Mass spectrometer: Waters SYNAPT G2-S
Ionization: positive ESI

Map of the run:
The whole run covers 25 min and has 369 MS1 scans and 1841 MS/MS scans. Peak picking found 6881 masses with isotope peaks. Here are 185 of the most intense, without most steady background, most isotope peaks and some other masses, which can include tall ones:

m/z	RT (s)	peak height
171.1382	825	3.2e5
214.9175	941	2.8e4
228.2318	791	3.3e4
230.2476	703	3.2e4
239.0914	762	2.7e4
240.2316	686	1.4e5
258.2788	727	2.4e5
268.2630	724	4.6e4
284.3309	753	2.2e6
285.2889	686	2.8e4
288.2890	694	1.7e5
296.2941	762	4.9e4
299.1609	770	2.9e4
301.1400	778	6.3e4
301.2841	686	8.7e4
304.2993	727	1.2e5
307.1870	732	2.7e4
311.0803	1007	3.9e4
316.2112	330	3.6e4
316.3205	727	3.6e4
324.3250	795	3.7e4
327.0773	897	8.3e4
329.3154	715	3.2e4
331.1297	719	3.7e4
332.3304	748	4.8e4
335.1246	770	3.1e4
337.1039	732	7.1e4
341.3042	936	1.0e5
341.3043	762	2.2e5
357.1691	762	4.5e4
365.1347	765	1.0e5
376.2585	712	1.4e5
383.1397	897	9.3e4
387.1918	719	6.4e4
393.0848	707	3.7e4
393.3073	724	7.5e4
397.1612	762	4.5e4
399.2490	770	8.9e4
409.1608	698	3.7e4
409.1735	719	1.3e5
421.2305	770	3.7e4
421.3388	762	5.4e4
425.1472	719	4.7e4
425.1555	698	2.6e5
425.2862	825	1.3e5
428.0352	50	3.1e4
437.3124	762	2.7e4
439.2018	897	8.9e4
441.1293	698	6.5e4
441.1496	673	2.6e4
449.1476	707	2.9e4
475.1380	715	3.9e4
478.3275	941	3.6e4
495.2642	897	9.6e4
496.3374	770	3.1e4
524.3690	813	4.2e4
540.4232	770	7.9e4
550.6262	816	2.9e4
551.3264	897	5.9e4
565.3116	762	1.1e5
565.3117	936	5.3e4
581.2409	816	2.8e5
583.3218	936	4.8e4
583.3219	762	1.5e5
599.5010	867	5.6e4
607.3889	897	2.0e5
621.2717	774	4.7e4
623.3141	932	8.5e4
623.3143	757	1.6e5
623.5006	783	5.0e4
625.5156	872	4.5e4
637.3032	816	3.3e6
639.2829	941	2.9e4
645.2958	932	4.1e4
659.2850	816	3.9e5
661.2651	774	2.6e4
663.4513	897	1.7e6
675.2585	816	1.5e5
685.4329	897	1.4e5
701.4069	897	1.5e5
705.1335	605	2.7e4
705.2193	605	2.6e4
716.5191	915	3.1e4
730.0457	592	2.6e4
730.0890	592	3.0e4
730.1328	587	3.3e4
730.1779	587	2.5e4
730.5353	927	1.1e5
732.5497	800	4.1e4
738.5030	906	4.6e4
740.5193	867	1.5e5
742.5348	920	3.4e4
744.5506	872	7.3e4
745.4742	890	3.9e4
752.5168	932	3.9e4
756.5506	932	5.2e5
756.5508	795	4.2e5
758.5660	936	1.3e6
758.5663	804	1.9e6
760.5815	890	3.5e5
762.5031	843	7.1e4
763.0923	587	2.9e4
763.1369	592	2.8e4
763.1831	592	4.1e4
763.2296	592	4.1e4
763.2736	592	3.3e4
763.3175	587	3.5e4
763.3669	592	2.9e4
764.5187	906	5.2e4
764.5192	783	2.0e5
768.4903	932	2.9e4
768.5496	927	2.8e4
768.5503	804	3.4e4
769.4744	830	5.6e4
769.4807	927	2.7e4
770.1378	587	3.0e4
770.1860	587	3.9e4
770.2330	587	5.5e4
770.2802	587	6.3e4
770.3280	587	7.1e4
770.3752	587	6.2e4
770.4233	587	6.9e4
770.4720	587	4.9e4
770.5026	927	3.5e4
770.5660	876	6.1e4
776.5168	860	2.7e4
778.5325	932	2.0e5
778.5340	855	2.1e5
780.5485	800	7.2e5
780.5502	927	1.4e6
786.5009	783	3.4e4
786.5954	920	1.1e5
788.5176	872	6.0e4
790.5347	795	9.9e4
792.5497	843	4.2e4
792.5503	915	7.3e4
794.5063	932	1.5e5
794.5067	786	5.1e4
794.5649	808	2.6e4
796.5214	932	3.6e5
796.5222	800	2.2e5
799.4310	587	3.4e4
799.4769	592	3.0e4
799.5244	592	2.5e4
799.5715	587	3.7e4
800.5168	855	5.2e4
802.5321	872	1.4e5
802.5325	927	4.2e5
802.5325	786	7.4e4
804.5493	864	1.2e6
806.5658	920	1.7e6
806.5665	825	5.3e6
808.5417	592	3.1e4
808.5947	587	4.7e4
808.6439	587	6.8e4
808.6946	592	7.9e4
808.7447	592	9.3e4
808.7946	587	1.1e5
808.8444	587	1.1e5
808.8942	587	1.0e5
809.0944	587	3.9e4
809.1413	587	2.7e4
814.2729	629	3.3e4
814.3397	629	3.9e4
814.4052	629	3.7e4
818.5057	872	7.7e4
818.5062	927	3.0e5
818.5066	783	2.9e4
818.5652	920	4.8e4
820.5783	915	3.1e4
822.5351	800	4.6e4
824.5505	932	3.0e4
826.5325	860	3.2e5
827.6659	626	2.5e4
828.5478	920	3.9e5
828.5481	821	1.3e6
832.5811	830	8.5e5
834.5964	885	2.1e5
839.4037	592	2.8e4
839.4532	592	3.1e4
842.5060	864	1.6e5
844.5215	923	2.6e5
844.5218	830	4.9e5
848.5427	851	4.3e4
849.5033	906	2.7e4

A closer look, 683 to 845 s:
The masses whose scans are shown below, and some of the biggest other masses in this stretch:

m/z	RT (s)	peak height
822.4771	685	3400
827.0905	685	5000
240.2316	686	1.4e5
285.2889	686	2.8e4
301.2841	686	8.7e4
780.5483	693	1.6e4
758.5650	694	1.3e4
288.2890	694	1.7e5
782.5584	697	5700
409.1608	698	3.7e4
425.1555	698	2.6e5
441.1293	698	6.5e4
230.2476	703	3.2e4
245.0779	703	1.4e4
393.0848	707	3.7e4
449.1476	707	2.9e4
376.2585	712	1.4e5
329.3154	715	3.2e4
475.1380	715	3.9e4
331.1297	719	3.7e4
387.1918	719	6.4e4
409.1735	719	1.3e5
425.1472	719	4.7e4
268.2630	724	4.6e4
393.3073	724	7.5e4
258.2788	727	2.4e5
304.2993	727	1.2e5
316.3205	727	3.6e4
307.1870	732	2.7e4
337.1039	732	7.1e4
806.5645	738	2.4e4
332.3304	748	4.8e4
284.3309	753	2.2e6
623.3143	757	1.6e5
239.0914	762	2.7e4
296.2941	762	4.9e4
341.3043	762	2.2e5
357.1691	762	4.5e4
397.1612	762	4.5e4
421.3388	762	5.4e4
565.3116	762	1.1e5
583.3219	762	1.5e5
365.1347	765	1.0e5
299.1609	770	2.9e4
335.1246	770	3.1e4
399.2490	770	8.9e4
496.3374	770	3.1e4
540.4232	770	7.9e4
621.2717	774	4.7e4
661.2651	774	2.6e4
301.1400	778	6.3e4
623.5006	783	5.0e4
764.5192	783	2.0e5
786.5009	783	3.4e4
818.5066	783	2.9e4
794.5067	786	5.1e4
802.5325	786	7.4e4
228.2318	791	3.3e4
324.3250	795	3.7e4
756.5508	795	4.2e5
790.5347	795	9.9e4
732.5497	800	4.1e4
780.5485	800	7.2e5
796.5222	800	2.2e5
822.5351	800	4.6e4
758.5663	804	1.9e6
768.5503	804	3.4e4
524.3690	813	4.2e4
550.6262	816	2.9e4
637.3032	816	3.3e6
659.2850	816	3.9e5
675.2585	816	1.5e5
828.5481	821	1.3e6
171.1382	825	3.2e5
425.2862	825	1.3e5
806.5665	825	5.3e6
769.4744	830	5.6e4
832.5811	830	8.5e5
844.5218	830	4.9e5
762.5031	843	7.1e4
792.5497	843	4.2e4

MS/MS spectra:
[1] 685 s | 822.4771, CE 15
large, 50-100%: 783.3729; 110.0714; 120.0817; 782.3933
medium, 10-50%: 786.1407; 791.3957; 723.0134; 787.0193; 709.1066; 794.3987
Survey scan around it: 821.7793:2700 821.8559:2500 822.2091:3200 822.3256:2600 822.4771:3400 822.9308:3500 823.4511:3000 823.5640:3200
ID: No confident formula. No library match. The spectrum may be mixed.

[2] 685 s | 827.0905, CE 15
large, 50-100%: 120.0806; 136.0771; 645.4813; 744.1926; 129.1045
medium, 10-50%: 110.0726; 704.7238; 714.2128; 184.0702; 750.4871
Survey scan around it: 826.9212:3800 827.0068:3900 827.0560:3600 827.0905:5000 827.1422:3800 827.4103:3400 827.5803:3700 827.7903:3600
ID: No confident formula. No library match. The spectrum may be mixed.

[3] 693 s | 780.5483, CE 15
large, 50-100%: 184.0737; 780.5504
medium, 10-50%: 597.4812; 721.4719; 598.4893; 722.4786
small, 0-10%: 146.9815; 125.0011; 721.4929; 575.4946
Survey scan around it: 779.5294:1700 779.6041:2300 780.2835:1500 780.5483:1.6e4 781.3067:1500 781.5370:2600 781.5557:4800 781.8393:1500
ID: Best ion formula, uncertain: C42H80NNaO8P+. Class: Glycerophospholipids. The spectrum may be mixed.
Fragment ions: m/z 780.5504 C42H80NNaO8P+ precursor | m/z 598.4893 C33H70NNaO4P+ (loss of C9H10O4) | m/z 146.9815 C2H5NaO4P+

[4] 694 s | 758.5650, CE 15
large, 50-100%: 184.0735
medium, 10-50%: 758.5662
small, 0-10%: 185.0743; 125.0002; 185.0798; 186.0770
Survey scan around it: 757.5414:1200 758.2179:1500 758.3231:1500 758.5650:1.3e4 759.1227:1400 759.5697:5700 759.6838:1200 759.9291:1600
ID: Lipid PC 34:2 (C42H80NO8P, [M+H]+); chains and positions are not fixed.
Fragment ions: m/z 758.5662 C42H81NO8P+ precursor | m/z 184.0735 C5H15NO4P+ | m/z 125.0002 C2H6O4P+

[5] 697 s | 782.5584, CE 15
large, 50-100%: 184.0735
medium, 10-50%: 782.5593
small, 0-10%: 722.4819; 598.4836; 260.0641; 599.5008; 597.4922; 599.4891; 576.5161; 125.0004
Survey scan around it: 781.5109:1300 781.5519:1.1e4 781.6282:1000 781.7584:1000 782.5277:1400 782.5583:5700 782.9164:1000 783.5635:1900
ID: Best ion formula, uncertain: C42H80NNaO8P+. The selected precursor is its M+2 isotope peak. The spectrum may be mixed.

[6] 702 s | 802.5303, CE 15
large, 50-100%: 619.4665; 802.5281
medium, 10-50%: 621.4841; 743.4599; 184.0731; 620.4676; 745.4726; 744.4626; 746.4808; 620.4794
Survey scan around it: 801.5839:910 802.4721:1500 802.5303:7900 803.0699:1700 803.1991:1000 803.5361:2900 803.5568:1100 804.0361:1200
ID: Precursor loses C3H9N to 743.4599. No confident formula. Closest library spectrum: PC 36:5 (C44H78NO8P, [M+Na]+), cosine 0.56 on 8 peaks; too weak to name it. The spectrum may be mixed.

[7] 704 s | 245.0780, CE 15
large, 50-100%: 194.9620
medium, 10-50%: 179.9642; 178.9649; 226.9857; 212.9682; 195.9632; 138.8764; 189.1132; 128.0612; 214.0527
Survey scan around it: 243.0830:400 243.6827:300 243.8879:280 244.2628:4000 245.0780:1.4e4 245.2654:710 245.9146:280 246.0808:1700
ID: No confident formula. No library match.

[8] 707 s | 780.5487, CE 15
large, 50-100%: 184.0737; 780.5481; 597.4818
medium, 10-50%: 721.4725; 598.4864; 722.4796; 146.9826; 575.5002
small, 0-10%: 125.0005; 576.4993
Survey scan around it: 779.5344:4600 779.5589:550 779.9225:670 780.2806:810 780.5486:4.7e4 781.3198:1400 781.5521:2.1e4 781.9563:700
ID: Best ion formula, uncertain: C42H80NNaO8P+. Class: Glycerophospholipids.
Fragment ions: m/z 780.5481 C42H80NNaO8P+ precursor | m/z 721.4725 C39H71NaO8P+ (loss of C3H9N) | m/z 146.9826 C2H5NaO4P+

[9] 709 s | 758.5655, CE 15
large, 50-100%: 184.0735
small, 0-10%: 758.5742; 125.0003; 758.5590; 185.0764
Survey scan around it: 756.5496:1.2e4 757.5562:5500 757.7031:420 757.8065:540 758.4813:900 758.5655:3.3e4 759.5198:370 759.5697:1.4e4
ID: Comes out with scan 8, and together they fit one molecule, C42H80NO8P, as [M+Na]+ there and [M+H]+ here. Lipid PC 34:2 (C42H80NO8P, [M+H]+); chains and positions are not fixed.
Fragment ions: m/z 758.5742 C42H81NO8P+ precursor | m/z 184.0735 C5H15NO4P+ | m/z 125.0003 C2H6O4P+

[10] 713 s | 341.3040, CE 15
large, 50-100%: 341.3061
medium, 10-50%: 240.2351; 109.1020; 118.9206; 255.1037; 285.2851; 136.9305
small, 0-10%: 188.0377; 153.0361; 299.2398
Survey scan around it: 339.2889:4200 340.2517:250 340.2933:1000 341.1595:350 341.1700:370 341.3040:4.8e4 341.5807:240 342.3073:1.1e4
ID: Best ion formula, uncertain: C21H41O3+.

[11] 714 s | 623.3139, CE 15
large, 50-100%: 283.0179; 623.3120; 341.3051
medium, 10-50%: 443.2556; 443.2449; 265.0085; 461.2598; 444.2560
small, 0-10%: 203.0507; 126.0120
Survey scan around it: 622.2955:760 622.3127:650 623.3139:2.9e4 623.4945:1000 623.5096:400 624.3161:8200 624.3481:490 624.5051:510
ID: Ion C27H53NaO12P+, likely [M+Na]+ of C27H53O12P; structure open. Class: Glycerophospholipids.
Fragment ions: m/z 623.3120 C27H53NaO12P+ precursor | m/z 443.2556 C21H41NaO6P+ (loss of C6H12O6) | m/z 341.3051 C21H41O3+ | m/z 283.0179 C6H13NaO9P+ | m/z 265.0085 C6H11NaO8P+

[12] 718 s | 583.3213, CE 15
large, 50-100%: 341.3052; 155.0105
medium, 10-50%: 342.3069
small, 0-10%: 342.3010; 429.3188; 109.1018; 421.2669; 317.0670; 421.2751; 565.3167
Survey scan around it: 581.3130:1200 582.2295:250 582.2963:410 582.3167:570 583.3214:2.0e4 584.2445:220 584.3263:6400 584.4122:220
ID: Probably LPI 18:0, C27H53O12P, as [M+H-H2O]+.
Fragment ions: m/z 429.3188 C24H45O6+ (loss of C3H7O5P) | m/z 341.3052 C21H41O3+ | m/z 155.0105 C3H8O5P+ | m/z 109.1018 C8H13+

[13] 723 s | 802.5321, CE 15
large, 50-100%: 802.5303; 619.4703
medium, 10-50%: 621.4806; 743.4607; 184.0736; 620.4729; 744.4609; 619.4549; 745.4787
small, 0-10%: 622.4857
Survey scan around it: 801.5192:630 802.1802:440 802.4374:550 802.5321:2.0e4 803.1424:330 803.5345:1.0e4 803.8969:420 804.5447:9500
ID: Ion formula C44H78NNaO8P+; adduct and structure open. Class: Glycerophospholipids.
Fragment ions: m/z 802.5303 C44H78NNaO8P+ precursor | m/z 745.4787 C41H71NaO8P+ (loss of C3H7N) | m/z 744.4609 C40H68NNaO8P+ (loss of C4H10) | m/z 743.4607 C41H69NaO8P+ (loss of C3H9N)

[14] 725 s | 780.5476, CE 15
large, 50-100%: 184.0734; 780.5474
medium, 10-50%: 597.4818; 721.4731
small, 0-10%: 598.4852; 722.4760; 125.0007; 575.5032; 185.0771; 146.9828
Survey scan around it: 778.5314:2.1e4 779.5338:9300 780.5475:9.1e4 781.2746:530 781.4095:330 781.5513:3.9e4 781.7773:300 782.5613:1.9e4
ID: This mass peaks at the same time as that of scan 9, and together they fit one molecule, C42H80NO8P, as [M+H]+ there and [M+Na]+ here. That would make the ion C42H80NNaO8P+.
Fragment ions: m/z 780.5474 C42H80NNaO8P+ precursor | m/z 721.4731 C39H71NaO8P+ (loss of C3H9N)

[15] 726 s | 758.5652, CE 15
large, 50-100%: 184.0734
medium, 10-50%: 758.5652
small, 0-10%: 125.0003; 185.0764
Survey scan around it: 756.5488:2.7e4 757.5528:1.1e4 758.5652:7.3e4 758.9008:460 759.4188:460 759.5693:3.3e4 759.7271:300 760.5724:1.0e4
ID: This mass peaks at the same time as that of scan 8, and together they fit one molecule, C42H80NO8P, as [M+Na]+ there and [M+H]+ here. Lipid PC 34:2 (C42H80NO8P, [M+H]+); chains and positions are not fixed.
Fragment ions: m/z 758.5652 C42H81NO8P+ precursor | m/z 184.0734 C5H15NO4P+ | m/z 125.0003 C2H6O4P+

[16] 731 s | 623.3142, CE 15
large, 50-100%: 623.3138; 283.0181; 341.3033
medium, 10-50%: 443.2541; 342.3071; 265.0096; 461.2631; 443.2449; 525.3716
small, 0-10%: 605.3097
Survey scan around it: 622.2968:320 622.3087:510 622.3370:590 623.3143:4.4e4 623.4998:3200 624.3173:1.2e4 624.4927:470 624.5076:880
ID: Ion C27H53NaO12P+, likely [M+Na]+ of C27H53O12P; structure open. Class: Glycerophospholipids.
Fragment ions: m/z 623.3138 C27H53NaO12P+ precursor | m/z 605.3097 C27H51NaO11P+ (loss of H2O) | m/z 461.2631 C21H43NaO7P+ (loss of C6H10O5) | m/z 443.2541 C21H41NaO6P+ (loss of C6H12O6) | m/z 341.3033 C21H41O3+ | m/z 283.0181 C6H13NaO9P+

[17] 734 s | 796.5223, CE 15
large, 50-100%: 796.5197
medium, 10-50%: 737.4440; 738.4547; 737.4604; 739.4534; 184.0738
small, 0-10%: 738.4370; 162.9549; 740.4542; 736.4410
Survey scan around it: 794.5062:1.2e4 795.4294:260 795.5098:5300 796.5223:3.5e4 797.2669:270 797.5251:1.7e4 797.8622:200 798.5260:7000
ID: This mass peaks at the same time as that of scan 9, and the two masses fit one molecule, C42H80NO8P, as [M+H]+ there and [M+K]+ here. The ion is then C42H80KNO8P+.

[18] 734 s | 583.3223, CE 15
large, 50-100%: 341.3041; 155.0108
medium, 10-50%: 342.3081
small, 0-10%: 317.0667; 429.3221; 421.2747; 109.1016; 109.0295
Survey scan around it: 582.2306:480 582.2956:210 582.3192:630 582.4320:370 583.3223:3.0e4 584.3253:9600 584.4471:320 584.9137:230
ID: Probably LPI 18:0, C27H53O12P, as [M+H-H2O]+.
Fragment ions: m/z 429.3221 C24H45O6+ (loss of C3H7O5P) | m/z 341.3041 C21H41O3+ | m/z 155.0108 C3H8O5P+

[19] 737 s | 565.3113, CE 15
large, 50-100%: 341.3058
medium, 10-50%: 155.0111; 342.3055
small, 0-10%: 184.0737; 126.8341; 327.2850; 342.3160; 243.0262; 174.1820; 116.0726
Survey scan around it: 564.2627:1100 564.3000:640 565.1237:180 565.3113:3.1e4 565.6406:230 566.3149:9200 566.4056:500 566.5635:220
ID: This mass peaks at the same time as that of scan 12, and the two masses fit one molecule, C27H53O12P, as [M+H-H2O]+ there and [M+H-2H2O]+ here. Tentatively the lipid LPI 18:0 (C27H53O12P, [M+H-2H2O]+).
Fragment ions: m/z 341.3058 C21H41O3+ | m/z 243.0262 C6H12O8P+ | m/z 155.0111 C3H8O5P+

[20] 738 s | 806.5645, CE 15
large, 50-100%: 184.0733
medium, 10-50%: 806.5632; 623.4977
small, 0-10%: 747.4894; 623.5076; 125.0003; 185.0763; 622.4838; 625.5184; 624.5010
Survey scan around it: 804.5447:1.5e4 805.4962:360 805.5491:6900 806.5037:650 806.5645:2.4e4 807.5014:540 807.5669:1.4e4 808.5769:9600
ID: Ion C46H81NO8P+, likely [M+H]+ of C46H80NO8P; structure open. Class: Glycerophospholipids.
Fragment ions: m/z 806.5632 C46H81NO8P+ precursor | m/z 184.0733 C5H15NO4P+ | m/z 125.0003 C2H6O4P+

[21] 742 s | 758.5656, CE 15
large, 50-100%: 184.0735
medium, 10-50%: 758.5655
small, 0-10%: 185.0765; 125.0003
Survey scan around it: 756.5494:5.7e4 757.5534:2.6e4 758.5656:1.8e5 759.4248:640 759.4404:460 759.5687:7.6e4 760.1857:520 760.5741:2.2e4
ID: This mass peaks at the same time as that of scan 8, and the two masses fit one molecule, C42H80NO8P, as [M+Na]+ there and [M+H]+ here. phosphatidylcholine; PC 34:2; C42H80NO8P; [M+H]+. Sum composition; the individual chains are not resolved.
Fragment ions: m/z 758.5655 C42H81NO8P+ precursor | m/z 184.0735 C5H15NO4P+ | m/z 125.0003 C2H6O4P+

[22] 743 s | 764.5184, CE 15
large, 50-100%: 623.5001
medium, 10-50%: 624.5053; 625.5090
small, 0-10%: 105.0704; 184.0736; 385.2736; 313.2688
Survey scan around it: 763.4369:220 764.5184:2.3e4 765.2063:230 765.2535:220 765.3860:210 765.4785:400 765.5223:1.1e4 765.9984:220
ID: Lipid: PE 38:6 (C43H74NO8P, [M+H]+). Only the total of carbons and double bonds is known.

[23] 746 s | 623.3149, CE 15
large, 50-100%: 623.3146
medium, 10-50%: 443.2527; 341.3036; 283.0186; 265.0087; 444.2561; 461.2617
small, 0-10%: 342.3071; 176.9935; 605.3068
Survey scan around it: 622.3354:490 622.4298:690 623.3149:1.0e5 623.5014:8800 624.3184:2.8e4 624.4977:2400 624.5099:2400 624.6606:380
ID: Lipid LPI 18:0 (C27H53O12P, [M+Na]+); chains and positions are not fixed.
Fragment ions: m/z 623.3146 C27H53NaO12P+ precursor | m/z 605.3068 C27H51NaO11P+ (loss of H2O) | m/z 461.2617 C21H43NaO7P+ (loss of C6H10O5) | m/z 443.2527 C21H41NaO6P+ (loss of C6H12O6) | m/z 341.3036 C21H41O3+ | m/z 283.0186 C6H13NaO9P+

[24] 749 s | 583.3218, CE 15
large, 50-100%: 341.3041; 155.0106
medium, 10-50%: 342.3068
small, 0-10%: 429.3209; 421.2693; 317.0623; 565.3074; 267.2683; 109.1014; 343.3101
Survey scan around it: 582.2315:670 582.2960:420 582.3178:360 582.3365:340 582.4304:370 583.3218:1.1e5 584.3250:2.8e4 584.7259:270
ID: Lipid LPI 18:0 (C27H53O12P, [M+H-H2O]+); chains and positions are not fixed.
Fragment ions: m/z 429.3209 C24H45O6+ (loss of C3H7O5P) | m/z 421.2693 C21H42O6P+ (loss of C6H10O5) | m/z 341.3041 C21H41O3+ | m/z 317.0623 C9H18O10P+ | m/z 155.0106 C3H8O5P+

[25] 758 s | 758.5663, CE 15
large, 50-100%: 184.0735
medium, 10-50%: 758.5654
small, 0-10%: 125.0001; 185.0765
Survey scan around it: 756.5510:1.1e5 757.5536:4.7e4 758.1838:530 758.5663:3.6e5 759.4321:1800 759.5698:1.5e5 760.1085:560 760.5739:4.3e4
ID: This mass peaks at the same time as that of scan 8, and the two masses fit one molecule, C42H80NO8P, as [M+Na]+ there and [M+H]+ here. Lipid PC 34:2 (C42H80NO8P, [M+H]+); chains and positions are not fixed.
Fragment ions: m/z 758.5654 C42H81NO8P+ precursor | m/z 184.0735 C5H15NO4P+ | m/z 125.0001 C2H6O4P+

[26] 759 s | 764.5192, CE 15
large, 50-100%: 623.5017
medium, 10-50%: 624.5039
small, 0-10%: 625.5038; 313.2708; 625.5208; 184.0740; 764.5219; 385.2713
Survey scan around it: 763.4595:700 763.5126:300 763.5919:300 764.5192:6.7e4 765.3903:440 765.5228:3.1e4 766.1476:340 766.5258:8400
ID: Level 3: PE 38:6 | C43H74NO8P | [M+H]+.

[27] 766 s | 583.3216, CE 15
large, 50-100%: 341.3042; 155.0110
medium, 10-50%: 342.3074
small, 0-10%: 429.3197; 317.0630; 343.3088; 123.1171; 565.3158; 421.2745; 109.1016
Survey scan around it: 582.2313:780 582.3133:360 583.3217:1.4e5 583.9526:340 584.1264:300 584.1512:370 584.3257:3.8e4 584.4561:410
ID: Lipid LPI 18:0 (C27H53O12P, [M+H-H2O]+); chains and positions are not fixed.
Fragment ions: m/z 429.3197 C24H45O6+ (loss of C3H7O5P) | m/z 341.3042 C21H41O3+ | m/z 155.0110 C3H8O5P+

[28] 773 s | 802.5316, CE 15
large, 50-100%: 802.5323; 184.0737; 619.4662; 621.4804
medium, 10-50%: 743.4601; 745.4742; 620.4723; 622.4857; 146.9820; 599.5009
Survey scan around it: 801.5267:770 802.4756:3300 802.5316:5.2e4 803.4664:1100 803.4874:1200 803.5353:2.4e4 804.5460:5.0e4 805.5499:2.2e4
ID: Ion formula C44H78NNaO8P+; adduct and structure open. Class: Glycerophospholipids.
Fragment ions: m/z 802.5323 C44H78NNaO8P+ precursor | m/z 745.4742 C41H71NaO8P+ (loss of C3H7N) | m/z 743.4601 C41H69NaO8P+ (loss of C3H9N) | m/z 146.9820 C2H5NaO4P+

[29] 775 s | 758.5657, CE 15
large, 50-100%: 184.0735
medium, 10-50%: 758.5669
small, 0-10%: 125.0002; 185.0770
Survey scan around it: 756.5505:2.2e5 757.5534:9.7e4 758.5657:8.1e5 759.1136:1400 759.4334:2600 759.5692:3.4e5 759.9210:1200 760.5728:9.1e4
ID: This mass peaks at the same time as that of scan 8, and together they fit one molecule, C42H80NO8P, as [M+Na]+ there and [M+H]+ here. Lipid PC 34:2 (C42H80NO8P, [M+H]+); chains and positions are not fixed.
Fragment ions: m/z 758.5669 C42H81NO8P+ precursor | m/z 184.0735 C5H15NO4P+ | m/z 125.0002 C2H6O4P+

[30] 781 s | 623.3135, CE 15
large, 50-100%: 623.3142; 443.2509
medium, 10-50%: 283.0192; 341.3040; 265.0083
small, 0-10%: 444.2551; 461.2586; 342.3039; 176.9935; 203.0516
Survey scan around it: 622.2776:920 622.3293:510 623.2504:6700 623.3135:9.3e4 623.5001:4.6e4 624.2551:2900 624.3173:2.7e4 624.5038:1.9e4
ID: Lipid LPI 18:0 (C27H53O12P, [M+Na]+); chains and positions are not fixed.
Fragment ions: m/z 623.3142 C27H53NaO12P+ precursor | m/z 443.2509 C21H41NaO6P+ (loss of C6H12O6) | m/z 341.3040 C21H41O3+ | m/z 265.0083 C6H11NaO8P+ | m/z 203.0516 C6H12NaO6+

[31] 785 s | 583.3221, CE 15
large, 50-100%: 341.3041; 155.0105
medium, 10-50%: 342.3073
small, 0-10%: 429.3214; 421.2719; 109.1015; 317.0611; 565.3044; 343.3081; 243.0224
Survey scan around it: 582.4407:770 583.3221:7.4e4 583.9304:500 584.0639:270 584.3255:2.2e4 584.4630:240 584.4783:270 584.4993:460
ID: Lipid LPI 18:0 (C27H53O12P, [M+H-H2O]+); chains and positions are not fixed.
Fragment ions: m/z 429.3214 C24H45O6+ (loss of C3H7O5P) | m/z 421.2719 C21H42O6P+ (loss of C6H10O5) | m/z 341.3041 C21H41O3+ | m/z 155.0105 C3H8O5P+ | m/z 109.1015 C8H13+

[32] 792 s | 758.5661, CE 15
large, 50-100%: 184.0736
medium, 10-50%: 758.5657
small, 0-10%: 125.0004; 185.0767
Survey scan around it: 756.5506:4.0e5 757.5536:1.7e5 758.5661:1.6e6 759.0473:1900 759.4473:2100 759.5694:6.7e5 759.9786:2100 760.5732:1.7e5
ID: This mass peaks at the same time as that of scan 8, and together they fit one molecule, C42H80NO8P, as [M+Na]+ there and [M+H]+ here. Lipid PC 34:2 (C42H80NO8P, [M+H]+); chains and positions are not fixed.
Fragment ions: m/z 758.5657 C42H81NO8P+ precursor | m/z 184.0736 C5H15NO4P+ | m/z 125.0004 C2H6O4P+

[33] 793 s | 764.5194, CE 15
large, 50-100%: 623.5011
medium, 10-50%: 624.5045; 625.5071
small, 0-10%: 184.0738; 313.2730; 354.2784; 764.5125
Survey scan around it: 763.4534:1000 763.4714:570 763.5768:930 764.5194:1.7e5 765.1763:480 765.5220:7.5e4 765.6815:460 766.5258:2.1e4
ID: Lipid: PE 38:6 (C43H74NO8P, [M+H]+). Sum composition; the individual chains are not resolved.

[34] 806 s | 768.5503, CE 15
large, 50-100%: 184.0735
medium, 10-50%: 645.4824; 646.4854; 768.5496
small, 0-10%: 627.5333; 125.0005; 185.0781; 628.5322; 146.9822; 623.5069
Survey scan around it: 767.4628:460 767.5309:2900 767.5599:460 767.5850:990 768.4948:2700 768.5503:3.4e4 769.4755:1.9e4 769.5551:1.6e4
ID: Ion formula C43H79NO8P+; adduct and structure open. Class: Glycerophospholipids.
Fragment ions: m/z 768.5496 C43H79NO8P+ precursor | m/z 645.4824 C36H70O7P+ (loss of C7H9NO) | m/z 627.5333 C41H71O4+ (loss of C2H8NO4P) | m/z 184.0735 C5H15NO4P+ | m/z 125.0005 C2H6O4P+

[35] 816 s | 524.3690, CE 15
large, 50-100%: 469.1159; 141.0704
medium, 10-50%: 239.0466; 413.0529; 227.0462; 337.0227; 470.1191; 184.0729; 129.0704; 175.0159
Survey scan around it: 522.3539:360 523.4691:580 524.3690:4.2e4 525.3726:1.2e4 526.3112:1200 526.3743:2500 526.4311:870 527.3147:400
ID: Ion formula C26H55NO7P+; adduct and structure open.

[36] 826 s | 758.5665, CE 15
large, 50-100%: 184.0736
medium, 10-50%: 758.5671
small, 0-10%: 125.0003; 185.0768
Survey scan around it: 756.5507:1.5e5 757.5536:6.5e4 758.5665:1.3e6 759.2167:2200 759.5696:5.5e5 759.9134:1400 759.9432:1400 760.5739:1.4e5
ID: This mass peaks at the same time as that of scan 8, and together they fit one molecule, C42H80NO8P, as [M+Na]+ there and [M+H]+ here. Lipid PC 34:2 (C42H80NO8P, [M+H]+); chains and positions are not fixed.
Fragment ions: m/z 758.5671 C42H81NO8P+ precursor | m/z 184.0736 C5H15NO4P+ | m/z 125.0003 C2H6O4P+

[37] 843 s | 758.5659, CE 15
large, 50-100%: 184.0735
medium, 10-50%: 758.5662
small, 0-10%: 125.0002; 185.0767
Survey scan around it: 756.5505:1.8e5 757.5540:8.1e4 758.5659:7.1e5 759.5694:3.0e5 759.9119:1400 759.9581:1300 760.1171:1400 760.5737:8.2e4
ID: This mass peaks at the same time as that of scan 8, and together they fit one molecule, C42H80NO8P, as [M+Na]+ there and [M+H]+ here. Lipid PC 34:2 (C42H80NO8P, [M+H]+); chains and positions are not fixed.
Fragment ions: m/z 758.5662 C42H81NO8P+ precursor | m/z 184.0735 C5H15NO4P+ | m/z 125.0002 C2H6O4P+

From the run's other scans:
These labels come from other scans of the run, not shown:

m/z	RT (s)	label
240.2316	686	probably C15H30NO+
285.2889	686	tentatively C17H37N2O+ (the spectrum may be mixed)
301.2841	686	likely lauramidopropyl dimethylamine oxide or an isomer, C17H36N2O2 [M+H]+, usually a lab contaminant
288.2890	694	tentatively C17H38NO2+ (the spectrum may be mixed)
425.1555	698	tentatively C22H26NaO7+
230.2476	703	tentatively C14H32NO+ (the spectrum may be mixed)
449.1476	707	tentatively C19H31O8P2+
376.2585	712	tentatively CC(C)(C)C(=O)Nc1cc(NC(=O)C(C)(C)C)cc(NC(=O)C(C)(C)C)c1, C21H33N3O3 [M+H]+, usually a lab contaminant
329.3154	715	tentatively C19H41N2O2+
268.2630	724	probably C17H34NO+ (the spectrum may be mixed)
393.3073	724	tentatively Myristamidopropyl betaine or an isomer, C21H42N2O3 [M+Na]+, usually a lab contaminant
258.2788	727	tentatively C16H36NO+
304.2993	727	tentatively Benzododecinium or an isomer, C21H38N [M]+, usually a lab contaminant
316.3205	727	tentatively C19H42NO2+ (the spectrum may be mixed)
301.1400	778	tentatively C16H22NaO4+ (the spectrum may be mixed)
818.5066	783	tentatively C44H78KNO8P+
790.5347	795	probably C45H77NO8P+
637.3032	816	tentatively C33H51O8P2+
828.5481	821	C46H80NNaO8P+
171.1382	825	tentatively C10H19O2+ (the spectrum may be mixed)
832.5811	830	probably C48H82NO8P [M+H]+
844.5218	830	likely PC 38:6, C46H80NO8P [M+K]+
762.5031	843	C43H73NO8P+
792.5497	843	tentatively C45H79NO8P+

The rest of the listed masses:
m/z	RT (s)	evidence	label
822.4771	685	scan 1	unlabelled
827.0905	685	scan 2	unlabelled
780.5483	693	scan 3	tentatively C42H80NNaO8P+ (the spectrum may be mixed)
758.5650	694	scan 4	PC 34:2, C42H80NO8P [M+H]+
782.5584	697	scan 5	perhaps an isotope peak of C42H80NNaO8P+
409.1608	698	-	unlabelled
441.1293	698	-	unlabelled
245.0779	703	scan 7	unlabelled
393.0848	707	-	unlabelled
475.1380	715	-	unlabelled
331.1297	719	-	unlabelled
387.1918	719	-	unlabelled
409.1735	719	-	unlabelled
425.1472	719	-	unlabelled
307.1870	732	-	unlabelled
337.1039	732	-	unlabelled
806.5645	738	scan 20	probably C46H80NO8P [M+H]+
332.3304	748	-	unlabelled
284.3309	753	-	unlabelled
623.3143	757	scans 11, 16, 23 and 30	LPI 18:0, C27H53O12P [M+Na]+
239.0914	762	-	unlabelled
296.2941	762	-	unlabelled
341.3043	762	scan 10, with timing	C21H41O3+, probably an in-source fragment of the molecule that gives 623.3143 (LPI 18:0)
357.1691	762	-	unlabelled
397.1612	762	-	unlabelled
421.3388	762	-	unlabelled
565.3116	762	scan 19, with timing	probably [M+H-2H2O]+ of the molecule that gives 583.3219 (likely LPI 18:0)
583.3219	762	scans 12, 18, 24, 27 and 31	likely LPI 18:0, C27H53O12P [M+H-H2O]+
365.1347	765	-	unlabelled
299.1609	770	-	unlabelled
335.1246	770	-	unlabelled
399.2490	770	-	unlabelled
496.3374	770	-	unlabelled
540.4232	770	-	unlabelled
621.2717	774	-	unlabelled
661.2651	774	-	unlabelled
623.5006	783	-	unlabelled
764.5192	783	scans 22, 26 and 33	PE 38:6, C43H74NO8P [M+H]+
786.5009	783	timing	probably [M+Na]+ of the molecule that gives 764.5192 (PE 38:6)
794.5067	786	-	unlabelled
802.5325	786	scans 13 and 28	C44H78NNaO8P+
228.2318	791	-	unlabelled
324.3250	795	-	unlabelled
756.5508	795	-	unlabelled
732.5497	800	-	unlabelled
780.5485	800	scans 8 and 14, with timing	probably [M+Na]+ of the molecule that gives 758.5663 (PC 34:2)
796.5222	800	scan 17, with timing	probably [M+K]+ of the molecule that gives 758.5663 (PC 34:2)
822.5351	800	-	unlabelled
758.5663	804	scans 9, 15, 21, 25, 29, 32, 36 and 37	PC 34:2, C42H80NO8P [M+H]+
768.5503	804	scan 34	C43H79NO8P+
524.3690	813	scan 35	probably C26H55NO7P+
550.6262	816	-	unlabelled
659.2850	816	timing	probably [M+Na]+ of the molecule that gives 637.3032 (tentatively C33H50O8P2)
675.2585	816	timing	probably [M+K]+ of the molecule that gives 637.3032 (tentatively C33H50O8P2)
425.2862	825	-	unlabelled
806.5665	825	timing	probably [M+H]+ of the molecule that gives 844.5218 (likely PC 38:6)
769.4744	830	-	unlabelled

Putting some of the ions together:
- At 757 s, 2 masses probably come from one molecule, LPI 18:0 (C27H53O12P): 623.3143 [M+Na]+ and 341.3043 fragment.
- At 762 s, 2 masses probably come from one molecule, likely LPI 18:0 (C27H53O12P): 583.3219 [M+H-H2O]+ and 565.3116 [M+H-2H2O]+.
- At 783 s, 2 masses probably come from one molecule, PE 38:6 (C43H74NO8P): 764.5192 [M+H]+ and 786.5009 [M+Na]+.
- At 804 s, 3 masses probably come from one molecule, PC 34:2 (C42H80NO8P): 758.5663 [M+H]+, 780.5485 [M+Na]+ and 796.5222 [M+K]+.
- At 816 s, 3 masses probably come from one molecule, C33H50O8P2: 637.3032 [M+H]+, 659.2850 [M+Na]+ and 675.2585 [M+K]+.
- At 830 s, 2 masses probably come from one molecule, likely PC 38:6 (C46H80NO8P): 844.5218 [M+K]+ and 806.5665 [M+H]+.